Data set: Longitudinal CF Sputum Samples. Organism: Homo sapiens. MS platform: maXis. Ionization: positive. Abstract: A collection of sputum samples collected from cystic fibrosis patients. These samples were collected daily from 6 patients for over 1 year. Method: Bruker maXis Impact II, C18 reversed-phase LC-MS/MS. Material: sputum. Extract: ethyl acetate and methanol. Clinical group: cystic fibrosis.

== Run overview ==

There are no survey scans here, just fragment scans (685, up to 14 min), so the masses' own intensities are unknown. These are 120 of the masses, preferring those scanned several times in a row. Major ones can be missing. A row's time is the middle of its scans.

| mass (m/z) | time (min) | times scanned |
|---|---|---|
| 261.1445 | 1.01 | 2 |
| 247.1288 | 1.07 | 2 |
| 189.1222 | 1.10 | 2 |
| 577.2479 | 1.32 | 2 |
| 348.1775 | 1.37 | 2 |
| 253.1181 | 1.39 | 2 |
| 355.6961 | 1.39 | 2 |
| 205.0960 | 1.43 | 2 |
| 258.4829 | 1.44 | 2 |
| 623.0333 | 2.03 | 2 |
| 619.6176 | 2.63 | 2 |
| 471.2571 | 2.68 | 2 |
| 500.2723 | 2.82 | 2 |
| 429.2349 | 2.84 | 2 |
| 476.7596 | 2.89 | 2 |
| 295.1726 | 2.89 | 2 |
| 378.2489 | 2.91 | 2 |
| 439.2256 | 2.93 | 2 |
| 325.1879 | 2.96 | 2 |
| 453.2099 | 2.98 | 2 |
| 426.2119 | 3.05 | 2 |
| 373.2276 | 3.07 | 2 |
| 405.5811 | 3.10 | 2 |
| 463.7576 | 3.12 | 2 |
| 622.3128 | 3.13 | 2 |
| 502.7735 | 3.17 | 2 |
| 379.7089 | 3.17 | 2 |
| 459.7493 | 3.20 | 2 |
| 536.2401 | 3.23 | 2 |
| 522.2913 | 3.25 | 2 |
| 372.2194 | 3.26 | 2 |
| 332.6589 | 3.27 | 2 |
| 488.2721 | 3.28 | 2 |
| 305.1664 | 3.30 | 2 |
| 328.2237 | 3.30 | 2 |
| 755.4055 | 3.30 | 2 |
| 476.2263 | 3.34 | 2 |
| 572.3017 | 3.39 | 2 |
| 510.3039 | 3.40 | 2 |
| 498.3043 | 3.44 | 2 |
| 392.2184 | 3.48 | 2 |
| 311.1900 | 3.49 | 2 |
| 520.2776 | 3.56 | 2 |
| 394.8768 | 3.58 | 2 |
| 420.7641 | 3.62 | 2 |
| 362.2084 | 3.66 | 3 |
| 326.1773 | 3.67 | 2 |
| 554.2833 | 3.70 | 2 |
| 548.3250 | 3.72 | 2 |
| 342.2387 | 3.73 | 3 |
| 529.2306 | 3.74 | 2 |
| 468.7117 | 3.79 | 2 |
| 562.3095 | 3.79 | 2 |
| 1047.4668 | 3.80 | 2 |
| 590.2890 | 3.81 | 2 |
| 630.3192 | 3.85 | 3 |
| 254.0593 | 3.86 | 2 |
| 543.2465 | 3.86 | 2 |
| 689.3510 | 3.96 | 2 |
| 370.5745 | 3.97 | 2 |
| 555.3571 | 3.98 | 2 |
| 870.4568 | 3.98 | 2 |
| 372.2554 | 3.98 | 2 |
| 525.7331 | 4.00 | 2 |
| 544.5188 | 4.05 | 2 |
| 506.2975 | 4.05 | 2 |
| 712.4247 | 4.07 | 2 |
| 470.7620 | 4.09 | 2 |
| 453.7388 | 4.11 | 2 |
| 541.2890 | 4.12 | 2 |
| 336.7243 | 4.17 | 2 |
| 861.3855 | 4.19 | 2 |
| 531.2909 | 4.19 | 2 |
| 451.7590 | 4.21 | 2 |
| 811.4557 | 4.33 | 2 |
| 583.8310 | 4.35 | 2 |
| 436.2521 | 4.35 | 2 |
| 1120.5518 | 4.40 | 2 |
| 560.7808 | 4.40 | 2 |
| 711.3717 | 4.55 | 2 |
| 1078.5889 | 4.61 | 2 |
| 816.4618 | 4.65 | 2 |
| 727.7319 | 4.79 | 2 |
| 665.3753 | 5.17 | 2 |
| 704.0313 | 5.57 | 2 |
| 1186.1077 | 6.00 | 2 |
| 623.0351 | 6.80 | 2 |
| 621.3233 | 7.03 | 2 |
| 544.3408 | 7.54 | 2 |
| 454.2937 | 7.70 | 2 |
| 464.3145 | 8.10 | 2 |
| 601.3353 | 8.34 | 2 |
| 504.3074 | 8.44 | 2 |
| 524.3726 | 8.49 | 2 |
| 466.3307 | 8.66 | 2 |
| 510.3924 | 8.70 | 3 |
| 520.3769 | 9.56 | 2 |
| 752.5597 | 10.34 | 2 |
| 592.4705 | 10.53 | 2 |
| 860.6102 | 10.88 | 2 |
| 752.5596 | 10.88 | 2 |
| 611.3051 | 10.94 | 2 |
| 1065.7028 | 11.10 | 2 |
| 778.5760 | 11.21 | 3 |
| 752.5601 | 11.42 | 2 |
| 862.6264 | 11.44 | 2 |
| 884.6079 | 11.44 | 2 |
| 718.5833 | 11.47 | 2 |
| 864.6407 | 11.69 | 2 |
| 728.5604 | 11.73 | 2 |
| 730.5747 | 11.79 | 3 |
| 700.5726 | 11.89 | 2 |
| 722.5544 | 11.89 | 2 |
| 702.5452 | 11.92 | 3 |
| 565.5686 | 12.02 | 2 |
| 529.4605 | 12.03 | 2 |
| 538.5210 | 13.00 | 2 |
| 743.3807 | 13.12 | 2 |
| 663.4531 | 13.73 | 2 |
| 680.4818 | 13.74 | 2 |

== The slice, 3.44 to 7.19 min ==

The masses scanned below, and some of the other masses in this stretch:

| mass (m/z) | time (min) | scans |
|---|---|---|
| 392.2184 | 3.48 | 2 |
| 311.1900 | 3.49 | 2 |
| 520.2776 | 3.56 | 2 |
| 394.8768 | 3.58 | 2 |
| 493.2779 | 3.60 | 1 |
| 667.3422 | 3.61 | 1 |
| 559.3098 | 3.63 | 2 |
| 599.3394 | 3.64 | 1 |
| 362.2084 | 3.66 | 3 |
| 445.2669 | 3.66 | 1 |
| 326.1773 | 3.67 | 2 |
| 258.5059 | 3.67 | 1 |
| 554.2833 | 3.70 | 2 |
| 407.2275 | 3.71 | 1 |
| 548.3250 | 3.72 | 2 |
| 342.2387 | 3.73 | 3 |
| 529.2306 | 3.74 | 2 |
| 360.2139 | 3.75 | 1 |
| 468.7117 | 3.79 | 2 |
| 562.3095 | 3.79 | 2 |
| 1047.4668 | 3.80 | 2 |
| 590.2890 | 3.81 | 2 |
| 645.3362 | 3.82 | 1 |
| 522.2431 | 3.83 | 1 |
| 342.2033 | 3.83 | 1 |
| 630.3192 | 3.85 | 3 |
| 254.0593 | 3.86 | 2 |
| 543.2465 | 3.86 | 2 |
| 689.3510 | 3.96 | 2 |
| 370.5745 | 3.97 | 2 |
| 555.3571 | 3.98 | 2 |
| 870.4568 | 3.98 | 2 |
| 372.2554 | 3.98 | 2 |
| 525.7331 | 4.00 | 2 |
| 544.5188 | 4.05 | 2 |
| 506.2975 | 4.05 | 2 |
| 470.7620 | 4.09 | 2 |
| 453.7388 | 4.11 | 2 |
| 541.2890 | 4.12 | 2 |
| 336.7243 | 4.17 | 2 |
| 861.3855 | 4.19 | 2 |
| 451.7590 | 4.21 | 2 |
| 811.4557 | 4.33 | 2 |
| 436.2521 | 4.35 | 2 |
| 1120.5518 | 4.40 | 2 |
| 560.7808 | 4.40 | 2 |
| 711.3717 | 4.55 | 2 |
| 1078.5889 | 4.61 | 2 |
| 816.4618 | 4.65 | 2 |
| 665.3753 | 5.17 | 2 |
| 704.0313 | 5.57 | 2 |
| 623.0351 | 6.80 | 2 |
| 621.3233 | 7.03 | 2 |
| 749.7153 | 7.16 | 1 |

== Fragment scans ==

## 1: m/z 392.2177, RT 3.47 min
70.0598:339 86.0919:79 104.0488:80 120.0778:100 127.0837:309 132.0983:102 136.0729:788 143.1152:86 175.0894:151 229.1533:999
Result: Tentative composition C20H30N3O5+. A better scan would help confirm this.

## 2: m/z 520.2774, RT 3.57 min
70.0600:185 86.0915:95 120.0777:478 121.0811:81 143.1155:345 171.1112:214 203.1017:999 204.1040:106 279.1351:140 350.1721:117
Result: Likely formula C25H37N5O7 ([M+H]+, ion C25H38N5O7+). (p = 0.70).
Fragment ions: 203.1017 = C8H15N2O4+; 279.1351 = C14H19N2O4+

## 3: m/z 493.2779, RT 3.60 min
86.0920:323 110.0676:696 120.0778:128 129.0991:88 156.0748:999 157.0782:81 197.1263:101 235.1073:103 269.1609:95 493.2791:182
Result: Tentative composition C23H37N6O6+. (p = 0.54).
Fragment ions: 197.1263 = C8H15N5O+•; 235.1073 = C12H15N2O3+; 269.1609 = C12H21N4O3+; 493.2791 = C23H37N6O6+ precursor

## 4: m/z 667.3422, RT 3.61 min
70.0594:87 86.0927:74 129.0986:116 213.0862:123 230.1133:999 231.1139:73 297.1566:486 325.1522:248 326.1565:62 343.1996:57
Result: Tentative composition C29H47N8O10+. (p = 0.54).
Fragment ions: 213.0862 = C9H13N2O4+; 230.1133 = C9H16N3O4+; 325.1522 = C15H17N8O+; 343.1996 = C16H23N8O+

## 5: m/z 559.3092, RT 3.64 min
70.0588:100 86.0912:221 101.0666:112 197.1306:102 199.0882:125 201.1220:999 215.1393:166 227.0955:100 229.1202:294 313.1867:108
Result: Likely formula C24H42N6O9 ([M+H]+, ion C24H43N6O9+). (p = 0.70).
Fragment ions: 215.1393 = C10H19N2O3+; 229.1202 = C11H13N6+

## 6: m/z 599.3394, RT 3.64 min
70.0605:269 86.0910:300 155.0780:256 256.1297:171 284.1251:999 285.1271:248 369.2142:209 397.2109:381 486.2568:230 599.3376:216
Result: Tentative composition C27H47N6O9+. (p = 0.54).
Fragment ions: 256.1297 = C11H18N3O4+; 397.2109 = C20H31NO7+•; 599.3376 = C27H47N6O9+ precursor

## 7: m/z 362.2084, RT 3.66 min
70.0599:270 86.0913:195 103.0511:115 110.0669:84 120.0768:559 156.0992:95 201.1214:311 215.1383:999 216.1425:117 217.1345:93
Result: Tentatively Phe-Pro-Val, CC(C)C(NC(=O)C1CCCN1C(=O)C(N)Cc1ccccc1)C(=O)O or a related isomer (C19H27N3O4, [M+H]+). (p = 0.61).
Fragment ions: 103.0511 = C3H7N2O2+; 215.1383 = C10H19N2O3+ loss of C9H9NO; 217.1345 = C13H17N2O+ loss of C6H11NO3

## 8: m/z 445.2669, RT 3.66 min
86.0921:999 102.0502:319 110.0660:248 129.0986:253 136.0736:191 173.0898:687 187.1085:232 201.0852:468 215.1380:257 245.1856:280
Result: Tentative composition C20H37N4O7+. This spectrum alone may not be enough to confirm it. Some main peaks are unassigned, so the spectrum may be mixed.

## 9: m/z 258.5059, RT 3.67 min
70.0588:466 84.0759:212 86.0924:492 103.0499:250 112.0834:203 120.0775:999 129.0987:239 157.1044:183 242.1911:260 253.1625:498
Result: No formula scored well. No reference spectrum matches.

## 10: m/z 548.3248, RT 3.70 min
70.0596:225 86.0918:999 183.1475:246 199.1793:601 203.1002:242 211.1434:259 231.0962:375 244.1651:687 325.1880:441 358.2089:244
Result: Tentative composition C27H50NO8S+. This spectrum alone may not be enough to confirm it. Some main peaks are unassigned, so the spectrum may be mixed.

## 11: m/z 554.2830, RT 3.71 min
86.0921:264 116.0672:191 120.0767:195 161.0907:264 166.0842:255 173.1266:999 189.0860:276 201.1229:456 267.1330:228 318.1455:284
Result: Likely formula C25H39N5O9 ([M+H]+, ion C25H40N5O9+). (p = 0.86).
Fragment ions: 189.0860 = C7H13N2O4+; 201.1229 = C9H17N2O3+; 267.1330 = C13H19N2O4+; 318.1455 = C16H20N3O4+
Chance of each structure for C25H39N5O9 [M+H]+: CC(C)CC(NC(=O)C(N)CO)C(=O)NC(CO)C(=O)NC(C(=O)NC(Cc1ccccc1)C(=O)O)C(C)O (in silico) 0.07; CCC(C)C(NC(=O)C(N)CO)C(=O)NC(CO)C(=O)NC(C(=O)NC(Cc1ccccc1)C(=O)O)C(C)O (in silico) 0.04; something else 0.89

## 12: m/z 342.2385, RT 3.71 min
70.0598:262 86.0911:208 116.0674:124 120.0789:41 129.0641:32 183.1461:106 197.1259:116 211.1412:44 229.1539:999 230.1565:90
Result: [M+H]+ of C17H31N3O4: diprotin A, CCC(C)C(N)C(=O)N1CCCC1C(=O)NC(C(=O)O)C(C)CC, or an isomer much like it. (p = 0.91). Class: Carboxylic acids and derivatives.
Fragment ions: 229.1539 = C11H21N2O3+ loss of C6H11NO
Chance of each structure for C17H31N3O4 [M+H]+: diprotin A, CCC(C)C(N)C(=O)N1CCCC1C(=O)NC(C(=O)O)C(C)CC 0.21; Leu-Pro-Ile, CCC(C)C(NC(=O)C1CCCN1C(=O)C(N)CC(C)C)C(=O)O 0.05; Ile-Pro-Leu, CCC(C)C(N)C(=O)N1CCCC1C(=O)NC(CC(C)C)C(=O)O 0.05; something else 0.69

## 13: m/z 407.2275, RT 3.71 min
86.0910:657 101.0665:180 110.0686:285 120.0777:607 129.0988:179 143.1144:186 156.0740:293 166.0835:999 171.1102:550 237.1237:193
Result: Tentative composition C20H31N4O5+. A better scan would help confirm this.

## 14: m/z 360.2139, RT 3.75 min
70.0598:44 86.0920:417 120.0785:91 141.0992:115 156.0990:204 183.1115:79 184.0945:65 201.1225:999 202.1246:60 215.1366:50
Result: Likely formula C16H29N3O6 ([M+H]+, ion C16H30N3O6+). A better scan would help confirm this. (p = 0.90).
Fragment ions: 201.1225 = C9H17N2O3+ loss of C7H13NO3

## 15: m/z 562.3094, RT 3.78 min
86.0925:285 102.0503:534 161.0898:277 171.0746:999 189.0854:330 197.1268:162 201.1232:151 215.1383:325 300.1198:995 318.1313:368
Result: Likely formula C24H43N5O10 ([M+H]+, ion C24H44N5O10+). (p = 0.71).
Fragment ions: 171.0746 = C5H9N5O2+•; 197.1268 = C8H15N5O+•; 201.1232 = C9H17N2O3+; 215.1383 = C10H19N2O3+; 300.1198 = C12H18N3O6+; 318.1313 = C14H22O8+•

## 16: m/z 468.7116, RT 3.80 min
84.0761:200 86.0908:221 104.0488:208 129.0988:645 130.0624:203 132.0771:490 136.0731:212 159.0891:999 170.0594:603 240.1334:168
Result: Low-mass fragments fit 104.0488 C7H6N+. No formula scored well. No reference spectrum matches.

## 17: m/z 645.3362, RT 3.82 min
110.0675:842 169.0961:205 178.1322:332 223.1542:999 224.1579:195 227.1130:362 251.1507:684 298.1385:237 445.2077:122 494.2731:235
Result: Tentative composition C32H46N5O9+. The selected precursor is its M+1 isotope peak. (p = 0.61)

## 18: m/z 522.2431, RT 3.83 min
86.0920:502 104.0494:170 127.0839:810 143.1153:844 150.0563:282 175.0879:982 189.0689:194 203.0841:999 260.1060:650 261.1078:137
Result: Tentative composition C21H40N5O6S2+. (p = 0.69).
Fragment ions: 104.0494 = C7H6N+; 203.0841 = C8H15N2O2S+

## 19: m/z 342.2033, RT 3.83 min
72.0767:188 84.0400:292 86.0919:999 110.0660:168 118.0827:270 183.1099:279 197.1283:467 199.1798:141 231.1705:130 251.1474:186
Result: Tentative composition C16H28N3O5+. Another ion of the same compound would help confirm this. Some main peaks are unassigned, so the spectrum may be mixed.

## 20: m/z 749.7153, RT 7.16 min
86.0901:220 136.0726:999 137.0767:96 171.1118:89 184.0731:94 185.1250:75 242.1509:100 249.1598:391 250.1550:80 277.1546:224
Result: Tentative formulas, best first: C47H93N2O4+, score 0.72. Under C47H93N2O4+: assigned product ions: 249.1598 C14H21N2O2+, 171.1118 C8H15N2O2+. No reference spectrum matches.

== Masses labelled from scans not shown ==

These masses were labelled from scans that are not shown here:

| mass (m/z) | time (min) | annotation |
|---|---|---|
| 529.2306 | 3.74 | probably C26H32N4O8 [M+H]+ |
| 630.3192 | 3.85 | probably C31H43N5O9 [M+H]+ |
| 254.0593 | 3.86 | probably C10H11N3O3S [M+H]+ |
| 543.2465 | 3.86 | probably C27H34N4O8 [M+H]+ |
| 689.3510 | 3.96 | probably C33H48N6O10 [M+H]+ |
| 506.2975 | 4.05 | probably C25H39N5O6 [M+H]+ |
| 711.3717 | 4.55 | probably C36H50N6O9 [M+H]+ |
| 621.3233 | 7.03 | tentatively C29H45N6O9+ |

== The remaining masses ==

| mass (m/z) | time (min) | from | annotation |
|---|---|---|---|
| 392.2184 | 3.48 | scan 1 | tentatively C20H30N3O5+ |
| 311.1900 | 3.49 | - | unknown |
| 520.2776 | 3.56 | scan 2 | probably C25H37N5O7 [M+H]+ |
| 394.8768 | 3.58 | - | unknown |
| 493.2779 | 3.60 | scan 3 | tentatively C23H37N6O6+ |
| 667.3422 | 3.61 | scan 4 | tentatively C29H47N8O10+ |
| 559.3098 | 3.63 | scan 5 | probably C24H42N6O9 [M+H]+ |
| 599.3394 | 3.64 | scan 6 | tentatively C27H47N6O9+ |
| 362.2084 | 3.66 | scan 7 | tentatively Phe-Pro-Val or an isomer, C19H27N3O4 [M+H]+ |
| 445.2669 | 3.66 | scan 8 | tentatively C20H37N4O7+ (the spectrum may be mixed) |
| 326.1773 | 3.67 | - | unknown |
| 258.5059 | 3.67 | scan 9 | unknown |
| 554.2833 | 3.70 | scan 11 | probably C25H39N5O9 [M+H]+ |
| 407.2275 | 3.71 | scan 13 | tentatively C20H31N4O5+ |
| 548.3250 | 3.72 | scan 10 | tentatively C27H50NO8S+ (the spectrum may be mixed) |
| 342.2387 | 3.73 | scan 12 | diprotin A or an isomer, C17H31N3O4 [M+H]+ |
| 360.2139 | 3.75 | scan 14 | probably C16H29N3O6 [M+H]+ |
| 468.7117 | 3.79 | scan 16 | unknown |
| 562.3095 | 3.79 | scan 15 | probably C24H43N5O10 [M+H]+ |
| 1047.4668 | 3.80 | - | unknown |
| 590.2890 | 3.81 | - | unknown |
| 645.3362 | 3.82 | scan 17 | perhaps an isotope peak of C32H46N5O9+ |
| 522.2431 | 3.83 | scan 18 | tentatively C21H40N5O6S2+ |
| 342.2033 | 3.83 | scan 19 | tentatively C16H28N3O5+ (the spectrum may be mixed) |
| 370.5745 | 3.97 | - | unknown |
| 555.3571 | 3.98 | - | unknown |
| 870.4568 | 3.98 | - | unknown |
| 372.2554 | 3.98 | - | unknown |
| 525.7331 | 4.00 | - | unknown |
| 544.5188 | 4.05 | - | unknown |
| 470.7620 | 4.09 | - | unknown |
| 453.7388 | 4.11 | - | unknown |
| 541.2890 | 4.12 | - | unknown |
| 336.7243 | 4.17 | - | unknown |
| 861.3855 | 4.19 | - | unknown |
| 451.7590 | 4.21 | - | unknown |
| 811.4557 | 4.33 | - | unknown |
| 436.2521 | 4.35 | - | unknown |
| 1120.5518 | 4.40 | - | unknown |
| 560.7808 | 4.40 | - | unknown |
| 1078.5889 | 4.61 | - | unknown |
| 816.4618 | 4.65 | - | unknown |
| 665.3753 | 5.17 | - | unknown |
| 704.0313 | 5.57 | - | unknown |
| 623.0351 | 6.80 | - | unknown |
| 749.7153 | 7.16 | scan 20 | unknown |